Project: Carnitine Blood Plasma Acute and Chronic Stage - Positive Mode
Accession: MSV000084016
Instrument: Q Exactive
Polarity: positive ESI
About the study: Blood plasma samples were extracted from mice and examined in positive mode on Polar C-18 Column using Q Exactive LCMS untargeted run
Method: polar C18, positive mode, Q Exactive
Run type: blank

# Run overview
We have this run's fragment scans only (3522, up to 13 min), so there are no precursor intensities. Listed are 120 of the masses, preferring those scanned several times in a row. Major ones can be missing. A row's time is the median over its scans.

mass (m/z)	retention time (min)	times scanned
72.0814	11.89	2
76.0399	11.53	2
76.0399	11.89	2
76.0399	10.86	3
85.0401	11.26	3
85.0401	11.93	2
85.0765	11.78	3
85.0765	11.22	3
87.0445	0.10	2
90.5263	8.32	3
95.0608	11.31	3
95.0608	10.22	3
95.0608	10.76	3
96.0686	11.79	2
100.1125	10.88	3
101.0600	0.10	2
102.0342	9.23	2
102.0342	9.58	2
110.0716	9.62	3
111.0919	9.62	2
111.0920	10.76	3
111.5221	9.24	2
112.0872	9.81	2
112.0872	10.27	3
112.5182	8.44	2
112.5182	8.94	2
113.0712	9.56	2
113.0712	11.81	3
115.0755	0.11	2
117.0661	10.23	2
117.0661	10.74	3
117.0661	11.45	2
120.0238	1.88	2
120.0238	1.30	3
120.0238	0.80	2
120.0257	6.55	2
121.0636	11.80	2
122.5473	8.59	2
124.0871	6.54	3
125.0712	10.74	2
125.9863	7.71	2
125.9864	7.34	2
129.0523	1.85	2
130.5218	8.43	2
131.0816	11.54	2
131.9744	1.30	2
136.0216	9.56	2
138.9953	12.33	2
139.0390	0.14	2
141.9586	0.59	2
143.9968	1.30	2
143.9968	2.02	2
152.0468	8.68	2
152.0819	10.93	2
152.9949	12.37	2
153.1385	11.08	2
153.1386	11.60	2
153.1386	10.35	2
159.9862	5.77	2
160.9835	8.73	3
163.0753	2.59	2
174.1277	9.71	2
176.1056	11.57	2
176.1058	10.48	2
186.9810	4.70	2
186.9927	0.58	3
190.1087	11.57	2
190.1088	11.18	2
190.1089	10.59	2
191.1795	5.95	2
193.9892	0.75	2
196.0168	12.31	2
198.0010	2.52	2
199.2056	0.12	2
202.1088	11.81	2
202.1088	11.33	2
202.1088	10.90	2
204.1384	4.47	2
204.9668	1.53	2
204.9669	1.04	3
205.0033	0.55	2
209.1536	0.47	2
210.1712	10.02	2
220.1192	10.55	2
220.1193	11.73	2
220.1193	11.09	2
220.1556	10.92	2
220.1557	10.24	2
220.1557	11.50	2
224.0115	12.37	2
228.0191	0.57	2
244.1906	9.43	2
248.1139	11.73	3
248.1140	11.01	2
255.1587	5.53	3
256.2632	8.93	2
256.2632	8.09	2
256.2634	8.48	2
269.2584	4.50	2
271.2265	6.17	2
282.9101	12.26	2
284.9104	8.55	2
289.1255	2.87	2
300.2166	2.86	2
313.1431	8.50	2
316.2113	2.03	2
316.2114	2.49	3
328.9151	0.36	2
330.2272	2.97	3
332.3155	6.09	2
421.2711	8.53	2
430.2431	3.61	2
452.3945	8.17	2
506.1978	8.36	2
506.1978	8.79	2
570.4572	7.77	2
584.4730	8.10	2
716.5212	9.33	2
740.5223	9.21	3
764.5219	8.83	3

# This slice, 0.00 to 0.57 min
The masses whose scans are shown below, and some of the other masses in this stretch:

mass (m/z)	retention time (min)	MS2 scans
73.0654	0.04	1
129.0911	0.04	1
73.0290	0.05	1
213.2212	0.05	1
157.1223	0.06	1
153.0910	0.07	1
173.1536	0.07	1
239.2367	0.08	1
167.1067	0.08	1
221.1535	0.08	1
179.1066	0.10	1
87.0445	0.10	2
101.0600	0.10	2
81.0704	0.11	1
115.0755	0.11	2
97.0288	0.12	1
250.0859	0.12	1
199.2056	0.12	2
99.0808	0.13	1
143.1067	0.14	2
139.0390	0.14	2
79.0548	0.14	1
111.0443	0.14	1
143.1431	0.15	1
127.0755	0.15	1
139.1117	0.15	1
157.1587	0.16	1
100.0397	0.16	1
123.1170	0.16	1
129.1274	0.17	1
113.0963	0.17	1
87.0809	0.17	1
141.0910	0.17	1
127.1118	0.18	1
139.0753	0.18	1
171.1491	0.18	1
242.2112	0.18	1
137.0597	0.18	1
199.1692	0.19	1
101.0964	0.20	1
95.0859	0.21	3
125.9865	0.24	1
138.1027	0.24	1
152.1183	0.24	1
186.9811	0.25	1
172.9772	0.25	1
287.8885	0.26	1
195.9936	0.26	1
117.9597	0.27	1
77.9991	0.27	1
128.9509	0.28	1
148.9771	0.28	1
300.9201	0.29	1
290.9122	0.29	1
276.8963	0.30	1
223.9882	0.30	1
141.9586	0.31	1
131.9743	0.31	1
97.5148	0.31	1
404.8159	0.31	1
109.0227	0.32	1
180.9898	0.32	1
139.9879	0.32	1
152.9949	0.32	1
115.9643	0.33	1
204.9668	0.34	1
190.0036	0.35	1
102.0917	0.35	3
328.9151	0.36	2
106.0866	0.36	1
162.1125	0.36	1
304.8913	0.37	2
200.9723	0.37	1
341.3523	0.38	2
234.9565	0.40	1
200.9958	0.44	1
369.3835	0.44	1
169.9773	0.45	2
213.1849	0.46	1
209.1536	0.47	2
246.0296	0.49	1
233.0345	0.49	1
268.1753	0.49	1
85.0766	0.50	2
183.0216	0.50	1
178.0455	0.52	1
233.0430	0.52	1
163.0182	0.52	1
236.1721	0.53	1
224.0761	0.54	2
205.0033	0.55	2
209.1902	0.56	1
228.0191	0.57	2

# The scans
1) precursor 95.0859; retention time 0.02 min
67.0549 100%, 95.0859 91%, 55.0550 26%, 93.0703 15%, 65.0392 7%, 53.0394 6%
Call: The ion is C7H11+.
Peaks:
m/z 95.0859 C7H11+ (precursor)
m/z 67.0549 C5H7+ (C2H4 lost)
m/z 65.0392 C5H5+ (C2H6 lost)
m/z 55.0550 C4H7+ (C3H4 lost)
m/z 53.0394 C4H5+ (C3H6 lost)
Possible structures for C7H12O [M+H-H2O]+ (probability):
2E,4Z-Heptadien-1-ol, CCC=CC=CCO 13%
none of these 87%

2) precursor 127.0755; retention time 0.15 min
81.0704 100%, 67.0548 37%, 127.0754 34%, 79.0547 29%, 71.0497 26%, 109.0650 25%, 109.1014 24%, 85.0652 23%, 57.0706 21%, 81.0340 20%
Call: C7H11O2+; most likely C7H10O2 as [M+H]+. No structure assigned.
Peaks:
m/z 127.0754 C7H11O2+ (precursor)
m/z 109.0650 C7H9O+ (H2O lost)
m/z 85.0652 C5H9O+ (C2H2O lost)
m/z 81.0704 C6H9+ (CH2O2 lost)
m/z 81.0340 C5H5O+ (C2H6O lost)
m/z 79.0547 C6H7+ (CH4O2 lost)
m/z 71.0497 C4H7O+ (C3H4O lost)
m/z 67.0548 C5H7+ (C2H4O2 lost)
m/z 57.0706 C4H9+ (C3H2O2 lost)

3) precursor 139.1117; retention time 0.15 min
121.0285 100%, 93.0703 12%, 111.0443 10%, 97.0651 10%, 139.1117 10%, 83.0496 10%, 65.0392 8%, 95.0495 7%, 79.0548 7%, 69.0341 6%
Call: The ion is C9H15O+. Much of the strong signal is not assigned to this ion.

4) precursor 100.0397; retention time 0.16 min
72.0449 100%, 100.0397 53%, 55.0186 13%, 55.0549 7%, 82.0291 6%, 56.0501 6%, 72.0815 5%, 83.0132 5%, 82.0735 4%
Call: [M+H]+ of C4H5NO2; best candidate, uncertain: Succinimide, O=C1CCC(=O)N1.
Peaks:
m/z 100.0397 C4H6NO2+ (precursor)
m/z 83.0132 C4H3O2+ (NH3 lost)
m/z 82.0291 C4H4NO+ (H2O lost)
m/z 72.0449 C3H6NO+ (CO lost)
m/z 56.0501 C3H6N+ (CO2 lost)
m/z 55.0186 C3H3O+ (CH3NO lost)
Possible structures for C4H5NO2 [M+H]+ (probability):
Succinimide, O=C1CCC(=O)N1 56%
5-iminooxolan-2-one, N=C1CCC(=O)O1 12%
none of these 32%

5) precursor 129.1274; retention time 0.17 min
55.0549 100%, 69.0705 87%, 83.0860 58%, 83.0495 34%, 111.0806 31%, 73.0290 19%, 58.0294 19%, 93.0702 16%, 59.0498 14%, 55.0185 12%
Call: C8H17O+; most likely C8H16O as [M+H]+. No structure assigned.
Peaks:
m/z 83.0860 C6H11+ (C2H6O lost)
m/z 69.0705 C5H9+ (C3H8O lost)
m/z 59.0498 C3H7O+ (C5H10 lost)
m/z 55.0549 C4H7+ (C4H10O lost)
Possible structures for C8H16O [M+H]+ (probability):
1-Octen-3-ol, C=CC(O)CCCCC 11%
3,4-dimethylhexanal, CCC(C)C(C)CC=O 3%
none of these 86%

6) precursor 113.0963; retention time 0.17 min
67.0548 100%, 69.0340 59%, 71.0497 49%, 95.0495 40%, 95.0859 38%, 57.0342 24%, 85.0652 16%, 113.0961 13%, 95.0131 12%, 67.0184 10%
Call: The ion is C7H13O+. Likely class: Organooxygen compounds.
Peaks:
m/z 113.0961 C7H13O+ (precursor)
m/z 95.0859 C7H11+ (H2O lost)
m/z 85.0652 C5H9O+ (C2H4 lost)
m/z 71.0497 C4H7O+ (C3H6 lost)
m/z 69.0340 C4H5O+ (C3H8 lost)
m/z 67.0548 C5H7+ (C2H6O lost)
m/z 57.0342 C3H5O+ (C4H8 lost)

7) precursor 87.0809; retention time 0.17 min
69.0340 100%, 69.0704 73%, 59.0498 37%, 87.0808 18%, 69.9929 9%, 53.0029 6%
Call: C5H11O+; most likely C5H10O as [M+H]+. No structure assigned. Likely class: Organooxygen compounds.
Peaks:
m/z 87.0808 C5H11O+ (precursor)
m/z 69.0704 C5H9+ (H2O lost)
m/z 59.0498 C3H7O+ (C2H4 lost)
Possible structures for C5H10O [M+H]+ (probability):
2-methyl-3-buten-2-ol, C=CC(C)(C)O 36%
Cyclopentanol, OC1CCCC1 8%
2-Pentanone, CCCC(C)=O 3%
Isovaleraldehyde, CC(C)CC=O 3%
2-methylbutanal, CCC(C)C=O 3%
none of these 47%

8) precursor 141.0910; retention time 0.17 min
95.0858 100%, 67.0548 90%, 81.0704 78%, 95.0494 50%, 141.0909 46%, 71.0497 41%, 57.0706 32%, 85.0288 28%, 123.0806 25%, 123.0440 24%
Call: C8H13O2+; most likely C8H12O2 as [M+H]+. No structure assigned.
Peaks:
m/z 141.0909 C8H13O2+ (precursor)
m/z 123.0806 C8H11O+ (H2O lost)
m/z 95.0858 C7H11+ (CH2O2 lost)
m/z 95.0494 C6H7O+ (C2H6O lost)
m/z 85.0288 C4H5O2+ (C4H8 lost)
m/z 81.0704 C6H9+ (C2H4O2 lost)
m/z 71.0497 C4H7O+ (C4H6O lost)
m/z 67.0548 C5H7+ (C3H6O2 lost)
m/z 57.0706 C4H9+ (C4H4O2 lost)
Possible structures for C8H14O3 [M+H-H2O]+ (probability):
2-Oxooctanoic acid, CCCCCCC(=O)C(=O)O 10%
4-keto-n-caprylic acid, CCCCC(=O)CCC(=O)O 4%
none of these 86%

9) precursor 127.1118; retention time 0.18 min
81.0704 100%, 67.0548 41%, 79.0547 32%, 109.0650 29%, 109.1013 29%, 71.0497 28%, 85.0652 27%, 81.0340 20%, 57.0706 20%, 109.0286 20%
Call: C8H15O+; most likely C8H14O as [M+H]+. No structure assigned.
Peaks:
m/z 109.1013 C8H13+ (H2O lost)
m/z 85.0652 C5H9O+ (C3H6 lost)
m/z 81.0704 C6H9+ (C2H6O lost)
m/z 79.0547 C6H7+
m/z 71.0497 C4H7O+ (C4H8 lost)
m/z 67.0548 C5H7+ (C3H8O lost)
m/z 57.0706 C4H9+ (C4H6O lost)
Possible structures for C8H14O [M+H]+ (probability):
Oct-1-en-3-one, C=CC(=O)CCCCC 27%
3-ethenylhex-1-en-3-ol, C=CC(O)(C=C)CCC 5%
octa-1,5-dien-4-ol, C=CCC(O)C=CCC 4%
4-methylhepta-1,6-dien-4-ol, C=CCC(C)(O)CC=C 4%
none of these 60%

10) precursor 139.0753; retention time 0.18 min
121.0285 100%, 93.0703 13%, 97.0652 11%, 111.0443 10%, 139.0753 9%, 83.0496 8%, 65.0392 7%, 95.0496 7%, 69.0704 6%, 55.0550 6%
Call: The ion is C8H11O2+. Much of the strong signal is not assigned to this ion.

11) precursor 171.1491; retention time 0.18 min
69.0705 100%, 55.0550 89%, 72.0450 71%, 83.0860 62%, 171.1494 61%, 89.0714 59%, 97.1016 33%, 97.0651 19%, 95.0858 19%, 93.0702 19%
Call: C9H19N2O+; most likely C9H18N2O as [M+H]+. No structure assigned.
Peaks:
m/z 171.1494 C9H19N2O+ (precursor)
m/z 97.1016 C7H13+ (C2H6N2O lost)
m/z 97.0651 C6H9O+ (C3H10N2 lost)
m/z 95.0858 C7H11+ (C2H8N2O lost)
m/z 93.0702 C7H9+
m/z 89.0714 C3H9N2O+ (C6H10 lost)
m/z 83.0860 C6H11+ (C3H8N2O lost)
m/z 72.0450 C3H6NO+ (C6H13N lost)
m/z 69.0705 C5H9+
m/z 55.0550 C4H7+

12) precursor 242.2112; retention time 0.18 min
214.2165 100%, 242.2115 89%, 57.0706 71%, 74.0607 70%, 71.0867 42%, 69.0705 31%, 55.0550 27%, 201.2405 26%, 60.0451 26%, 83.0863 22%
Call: The ion is C14H28NO2+.
Peaks:
m/z 242.2115 C14H28NO2+ (precursor)
m/z 214.2165 C13H28NO+ (CO lost)
m/z 83.0863 C6H11+
m/z 74.0607 C3H8NO+
m/z 69.0705 C5H9+
m/z 60.0451 C2H6NO+
m/z 57.0706 C4H9+
m/z 55.0550 C4H7+

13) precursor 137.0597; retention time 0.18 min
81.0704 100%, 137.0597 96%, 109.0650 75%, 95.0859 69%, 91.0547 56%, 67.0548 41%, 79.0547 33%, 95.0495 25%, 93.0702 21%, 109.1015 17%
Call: The ion is C8H9O2+.
Peaks:
m/z 137.0597 C8H9O2+ (precursor)
m/z 109.0650 C7H9O+ (CO lost)
m/z 95.0495 C6H7O+ (C2H2O lost)
m/z 93.0702 C7H9+ (CO2 lost)
m/z 91.0547 C7H7+ (CH2O2 lost)
m/z 81.0704 C6H9+ (C2O2 lost)
m/z 79.0547 C6H7+ (C2H2O2 lost)
m/z 67.0548 C5H7+ (C3H2O2 lost)

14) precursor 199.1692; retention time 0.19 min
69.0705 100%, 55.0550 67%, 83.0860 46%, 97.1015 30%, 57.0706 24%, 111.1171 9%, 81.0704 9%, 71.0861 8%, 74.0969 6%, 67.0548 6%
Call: The ion is C12H23O2+.
Peaks:
m/z 111.1171 C8H15+ (C4H8O2 lost)
m/z 97.1015 C7H13+
m/z 83.0860 C6H11+
m/z 81.0704 C6H9+
m/z 71.0861 C5H11+
m/z 69.0705 C5H9+
m/z 67.0548 C5H7+
m/z 57.0706 C4H9+
m/z 55.0550 C4H7+

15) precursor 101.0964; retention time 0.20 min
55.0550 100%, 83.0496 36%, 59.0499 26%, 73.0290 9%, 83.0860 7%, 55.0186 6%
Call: C6H13O+; most likely C6H12O as [M+H]+. No structure assigned.
Peaks:
m/z 83.0860 C6H11+ (H2O lost)
m/z 59.0499 C3H7O+ (C3H6 lost)
m/z 55.0550 C4H7+ (C2H6O lost)
Possible structures for C6H12O [M+H]+ (probability):
3-Hexen-1-ol, CCC=CCCO 27%
1-hexen-3-ol, C=CC(O)CCC 7%
Methyl isobutyl ketone, CC(=O)CC(C)C 6%
3-Methyl-1-penten-3-ol, C=CC(C)(O)CC 5%
none of these 55%

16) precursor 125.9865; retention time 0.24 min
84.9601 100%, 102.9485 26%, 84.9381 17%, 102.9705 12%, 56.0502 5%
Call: Likely inorganic or metal-containing ion.

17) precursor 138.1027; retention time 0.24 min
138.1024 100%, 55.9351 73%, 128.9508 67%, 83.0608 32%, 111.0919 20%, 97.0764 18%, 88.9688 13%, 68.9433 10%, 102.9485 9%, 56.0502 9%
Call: C7H12N3+; most likely C7H11N3 as [M+H]+. No structure assigned.

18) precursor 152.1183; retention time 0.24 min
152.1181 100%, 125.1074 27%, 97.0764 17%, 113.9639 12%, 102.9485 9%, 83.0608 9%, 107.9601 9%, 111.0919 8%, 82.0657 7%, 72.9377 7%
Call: C8H14N3+; most likely C8H13N3 as [M+H]+. No structure assigned.
Peaks:
m/z 152.1181 C8H14N3+ (precursor)
m/z 125.1074 C7H13N2+ (HCN lost)
m/z 111.0919 C6H11N2+ (C2H3N lost)
m/z 97.0764 C5H9N2+ (C3H5N lost)
m/z 83.0608 C4H7N2+ (C4H7N lost)
m/z 82.0657 C5H8N+ (C3H6N2 lost)
Possible structures for C8H13N3 [M+H]+ (probability):
1,5-diazabicyclo[3.2.2]nonane-6-carbonitrile, N#CC1CN2CCCN1CC2 18%
none of these 82%

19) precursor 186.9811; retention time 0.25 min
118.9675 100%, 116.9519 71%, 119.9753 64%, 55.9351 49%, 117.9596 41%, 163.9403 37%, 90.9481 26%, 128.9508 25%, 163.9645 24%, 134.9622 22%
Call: Likely inorganic or metal-containing ion.

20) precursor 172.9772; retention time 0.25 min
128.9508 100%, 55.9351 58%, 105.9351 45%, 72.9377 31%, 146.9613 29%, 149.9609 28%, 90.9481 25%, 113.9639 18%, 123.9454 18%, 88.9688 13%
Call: Likely inorganic or metal-containing ion.

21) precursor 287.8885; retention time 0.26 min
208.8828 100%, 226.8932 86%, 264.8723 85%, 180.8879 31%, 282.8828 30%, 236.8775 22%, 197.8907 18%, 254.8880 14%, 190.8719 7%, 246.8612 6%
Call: Likely inorganic or metal-containing ion.

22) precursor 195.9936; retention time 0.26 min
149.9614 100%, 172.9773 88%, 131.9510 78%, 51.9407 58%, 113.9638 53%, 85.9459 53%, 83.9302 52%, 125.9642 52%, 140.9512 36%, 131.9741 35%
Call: Likely inorganic or metal-containing ion.

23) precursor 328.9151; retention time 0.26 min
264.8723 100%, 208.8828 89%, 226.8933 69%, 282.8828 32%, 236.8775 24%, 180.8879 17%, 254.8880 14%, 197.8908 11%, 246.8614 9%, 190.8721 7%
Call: Likely inorganic or metal-containing ion.

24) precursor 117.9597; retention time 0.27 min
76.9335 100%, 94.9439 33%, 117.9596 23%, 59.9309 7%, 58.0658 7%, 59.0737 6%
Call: Likely inorganic or metal-containing ion.

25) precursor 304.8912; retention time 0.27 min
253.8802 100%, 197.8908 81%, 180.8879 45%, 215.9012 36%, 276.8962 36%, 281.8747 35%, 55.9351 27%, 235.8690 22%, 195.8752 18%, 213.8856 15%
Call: Likely inorganic or metal-containing ion.

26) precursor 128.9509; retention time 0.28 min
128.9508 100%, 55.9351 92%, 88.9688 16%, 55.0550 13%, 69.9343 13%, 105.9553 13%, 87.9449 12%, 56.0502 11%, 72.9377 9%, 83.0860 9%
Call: Likely inorganic or metal-containing ion.

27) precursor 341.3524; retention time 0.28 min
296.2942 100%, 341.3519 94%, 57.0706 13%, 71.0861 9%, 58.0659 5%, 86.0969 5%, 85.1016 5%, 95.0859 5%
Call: Tentatively N-[3-(dimethylamino)propyl]hexadecanamide, CCCCCCCCCCCCCCCC(=O)NCCCN(C)C or a related isomer (C21H44N2O, [M+H]+). Likely class: Fatty Acyls.
Peaks:
m/z 341.3519 C21H45N2O+ (precursor)
m/z 296.2942 C19H38NO+ (C2H7N lost)
m/z 95.0859 C7H11+
m/z 86.0969 C5H12N+
m/z 85.1016 C6H13+
m/z 71.0861 C5H11+
m/z 58.0659 C3H8N+
m/z 57.0706 C4H9+

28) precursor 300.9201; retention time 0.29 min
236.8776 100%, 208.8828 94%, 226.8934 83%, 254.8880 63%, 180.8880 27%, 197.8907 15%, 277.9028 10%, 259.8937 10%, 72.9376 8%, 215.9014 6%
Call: Likely inorganic or metal-containing ion.

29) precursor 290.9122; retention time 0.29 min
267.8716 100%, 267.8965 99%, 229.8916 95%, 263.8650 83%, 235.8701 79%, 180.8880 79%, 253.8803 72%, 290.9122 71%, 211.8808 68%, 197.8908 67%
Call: Likely inorganic or metal-containing ion.

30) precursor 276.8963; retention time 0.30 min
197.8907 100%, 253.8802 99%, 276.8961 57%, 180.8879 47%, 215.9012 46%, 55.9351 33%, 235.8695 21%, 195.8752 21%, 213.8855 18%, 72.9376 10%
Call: Likely inorganic or metal-containing ion.

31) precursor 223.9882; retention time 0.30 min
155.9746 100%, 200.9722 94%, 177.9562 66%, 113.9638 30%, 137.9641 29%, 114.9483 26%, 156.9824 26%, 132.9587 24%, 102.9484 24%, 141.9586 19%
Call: Likely inorganic or metal-containing ion.

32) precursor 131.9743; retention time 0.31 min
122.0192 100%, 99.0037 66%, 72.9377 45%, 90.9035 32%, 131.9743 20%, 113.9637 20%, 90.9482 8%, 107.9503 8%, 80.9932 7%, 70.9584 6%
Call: Likely inorganic or metal-containing ion.

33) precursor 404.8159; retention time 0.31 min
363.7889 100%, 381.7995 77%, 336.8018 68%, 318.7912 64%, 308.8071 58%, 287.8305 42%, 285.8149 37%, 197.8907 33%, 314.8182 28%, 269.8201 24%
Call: Likely inorganic or metal-containing ion.

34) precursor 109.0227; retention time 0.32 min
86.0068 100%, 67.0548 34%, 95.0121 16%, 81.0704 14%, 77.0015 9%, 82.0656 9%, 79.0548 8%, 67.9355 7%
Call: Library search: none. No confident formula.

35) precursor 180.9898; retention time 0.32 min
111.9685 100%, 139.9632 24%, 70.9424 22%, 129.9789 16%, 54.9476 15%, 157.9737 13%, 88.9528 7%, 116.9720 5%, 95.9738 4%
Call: Likely inorganic or metal-containing ion.

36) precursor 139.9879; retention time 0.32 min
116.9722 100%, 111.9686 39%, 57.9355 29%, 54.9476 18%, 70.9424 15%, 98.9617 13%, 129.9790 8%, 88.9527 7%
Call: Likely inorganic or metal-containing ion.

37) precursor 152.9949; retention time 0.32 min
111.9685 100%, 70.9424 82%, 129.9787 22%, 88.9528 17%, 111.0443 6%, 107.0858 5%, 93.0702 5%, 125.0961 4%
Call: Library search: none. No confident formula.

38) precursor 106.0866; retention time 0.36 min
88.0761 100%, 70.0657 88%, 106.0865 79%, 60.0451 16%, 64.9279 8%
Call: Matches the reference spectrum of Diethanolamine. Formula C4H11NO2, ion [M+H]+, structure OCCNCCO.
Peaks:
m/z 106.0865 C4H12NO2+ (precursor)
m/z 88.0761 C4H10NO+ (H2O lost)
m/z 70.0657 C4H8N+ (2 H2O lost)

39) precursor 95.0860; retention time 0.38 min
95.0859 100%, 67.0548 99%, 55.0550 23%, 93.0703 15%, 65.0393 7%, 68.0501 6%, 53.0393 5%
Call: The ion is C7H11+.
Peaks:
m/z 95.0859 C7H11+ (precursor)
m/z 67.0548 C5H7+ (C2H4 lost)
m/z 65.0393 C5H5+ (C2H6 lost)
m/z 55.0550 C4H7+ (C3H4 lost)
m/z 53.0393 C4H5+ (C3H6 lost)

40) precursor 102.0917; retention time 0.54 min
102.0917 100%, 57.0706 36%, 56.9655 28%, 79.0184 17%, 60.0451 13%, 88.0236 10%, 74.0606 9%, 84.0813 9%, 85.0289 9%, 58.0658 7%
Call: The ion is C5H12NO+.
Peaks:
m/z 102.0917 C5H12NO+ (precursor)
m/z 84.0813 C5H10N+ (H2O lost)
m/z 74.0606 C3H8NO+ (C2H4 lost)
m/z 60.0451 C2H6NO+ (C3H6 lost)
m/z 58.0658 C3H8N+ (C2H4O lost)
m/z 57.0706 C4H9+ (CH3NO lost)

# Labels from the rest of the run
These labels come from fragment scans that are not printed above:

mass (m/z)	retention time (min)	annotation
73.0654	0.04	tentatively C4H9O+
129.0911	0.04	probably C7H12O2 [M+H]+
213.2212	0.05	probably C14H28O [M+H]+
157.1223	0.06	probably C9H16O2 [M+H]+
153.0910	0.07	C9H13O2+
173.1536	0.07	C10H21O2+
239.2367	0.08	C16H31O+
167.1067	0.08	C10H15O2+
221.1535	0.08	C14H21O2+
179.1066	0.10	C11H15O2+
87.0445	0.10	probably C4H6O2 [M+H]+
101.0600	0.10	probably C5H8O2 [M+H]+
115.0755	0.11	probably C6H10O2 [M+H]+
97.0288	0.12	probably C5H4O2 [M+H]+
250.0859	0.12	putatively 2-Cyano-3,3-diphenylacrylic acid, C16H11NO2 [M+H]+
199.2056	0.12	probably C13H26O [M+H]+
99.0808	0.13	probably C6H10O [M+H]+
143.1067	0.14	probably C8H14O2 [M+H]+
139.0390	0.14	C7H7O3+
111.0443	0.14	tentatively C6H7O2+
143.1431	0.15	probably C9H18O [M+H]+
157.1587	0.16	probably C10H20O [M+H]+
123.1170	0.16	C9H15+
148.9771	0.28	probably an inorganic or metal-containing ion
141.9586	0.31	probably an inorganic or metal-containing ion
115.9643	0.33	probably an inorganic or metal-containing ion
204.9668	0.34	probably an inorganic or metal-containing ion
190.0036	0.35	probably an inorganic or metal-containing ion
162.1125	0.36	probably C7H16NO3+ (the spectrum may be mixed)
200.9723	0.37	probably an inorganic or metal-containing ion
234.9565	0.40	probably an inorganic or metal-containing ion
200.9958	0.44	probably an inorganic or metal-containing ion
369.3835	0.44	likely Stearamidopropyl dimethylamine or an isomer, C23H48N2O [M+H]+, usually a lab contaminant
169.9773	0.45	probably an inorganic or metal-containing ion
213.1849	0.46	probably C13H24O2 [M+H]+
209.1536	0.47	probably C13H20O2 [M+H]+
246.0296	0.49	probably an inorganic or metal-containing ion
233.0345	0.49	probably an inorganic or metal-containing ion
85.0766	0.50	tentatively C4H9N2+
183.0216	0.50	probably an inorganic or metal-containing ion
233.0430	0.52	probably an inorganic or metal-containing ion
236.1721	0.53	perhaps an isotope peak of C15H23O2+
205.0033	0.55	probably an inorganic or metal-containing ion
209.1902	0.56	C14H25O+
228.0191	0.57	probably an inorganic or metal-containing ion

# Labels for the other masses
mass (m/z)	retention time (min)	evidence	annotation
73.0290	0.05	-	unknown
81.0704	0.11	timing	probably [M+H-H2O]+ of the molecule that gives 99.0808 (C6H10O)
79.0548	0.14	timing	probably [M+H-2H2O]+ of the molecule that gives 115.0755 (C6H10O2)
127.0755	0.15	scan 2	probably C7H10O2 [M+H]+
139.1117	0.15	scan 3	probably C9H15O+ (the spectrum may be mixed)
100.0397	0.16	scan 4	tentatively Succinimide, C4H5NO2 [M+H]+
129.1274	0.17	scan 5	probably C8H16O [M+H]+
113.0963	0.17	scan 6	C7H13O+
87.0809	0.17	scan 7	probably C5H10O [M+H]+
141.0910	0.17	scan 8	probably C8H12O2 [M+H]+
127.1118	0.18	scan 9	probably C8H14O [M+H]+
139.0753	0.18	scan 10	probably C8H11O2+ (the spectrum may be mixed)
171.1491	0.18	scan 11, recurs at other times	probably C9H18N2O [M+H]+ (perhaps background, or a peak's tail)
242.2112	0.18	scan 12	C14H28NO2+
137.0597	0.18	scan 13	C8H9O2+
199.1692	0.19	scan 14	C12H23O2+
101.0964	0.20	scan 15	probably C6H12O [M+H]+
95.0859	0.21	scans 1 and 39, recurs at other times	C7H11+ (perhaps background, or a peak's tail)
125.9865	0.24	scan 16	probably an inorganic or metal-containing ion
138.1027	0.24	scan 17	probably C7H11N3 [M+H]+
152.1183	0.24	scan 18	probably C8H13N3 [M+H]+
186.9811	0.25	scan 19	probably an inorganic or metal-containing ion
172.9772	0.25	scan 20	probably an inorganic or metal-containing ion
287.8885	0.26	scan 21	probably an inorganic or metal-containing ion
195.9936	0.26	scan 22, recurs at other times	probably an inorganic or metal-containing ion (perhaps background, or a peak's tail)
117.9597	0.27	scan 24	probably an inorganic or metal-containing ion
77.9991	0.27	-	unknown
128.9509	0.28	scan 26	probably an inorganic or metal-containing ion
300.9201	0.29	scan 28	probably an inorganic or metal-containing ion
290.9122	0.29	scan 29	probably an inorganic or metal-containing ion
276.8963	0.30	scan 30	probably an inorganic or metal-containing ion
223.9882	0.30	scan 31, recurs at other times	probably an inorganic or metal-containing ion (perhaps background, or a peak's tail)
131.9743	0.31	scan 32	probably an inorganic or metal-containing ion
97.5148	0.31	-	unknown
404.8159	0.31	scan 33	probably an inorganic or metal-containing ion
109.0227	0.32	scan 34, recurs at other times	unknown (perhaps background, or a peak's tail)
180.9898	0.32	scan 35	probably an inorganic or metal-containing ion
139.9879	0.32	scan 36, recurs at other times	probably an inorganic or metal-containing ion (perhaps background, or a peak's tail)
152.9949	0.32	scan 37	unknown
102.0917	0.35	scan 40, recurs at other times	C5H12NO+ (perhaps background, or a peak's tail)
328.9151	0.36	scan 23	probably an inorganic or metal-containing ion
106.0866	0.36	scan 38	putatively Diethanolamine, C4H11NO2 [M+H]+, usually a lab contaminant
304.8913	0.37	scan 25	probably an inorganic or metal-containing ion
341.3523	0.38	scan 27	tentatively N-[3-(dimethylamino)propyl]hexadecanamide or an isomer, C21H44N2O [M+H]+, usually a lab contaminant
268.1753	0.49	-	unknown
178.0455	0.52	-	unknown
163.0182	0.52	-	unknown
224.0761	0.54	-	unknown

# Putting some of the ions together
- At 0.11 min, 2 masses probably come from one molecule, C6H10O2: 115.0755 [M+H]+ and 79.0548 [M+H-2H2O]+.
- At 0.13 min, 2 masses probably come from one molecule, C6H10O: 99.0808 [M+H]+ and 81.0704 [M+H-H2O]+.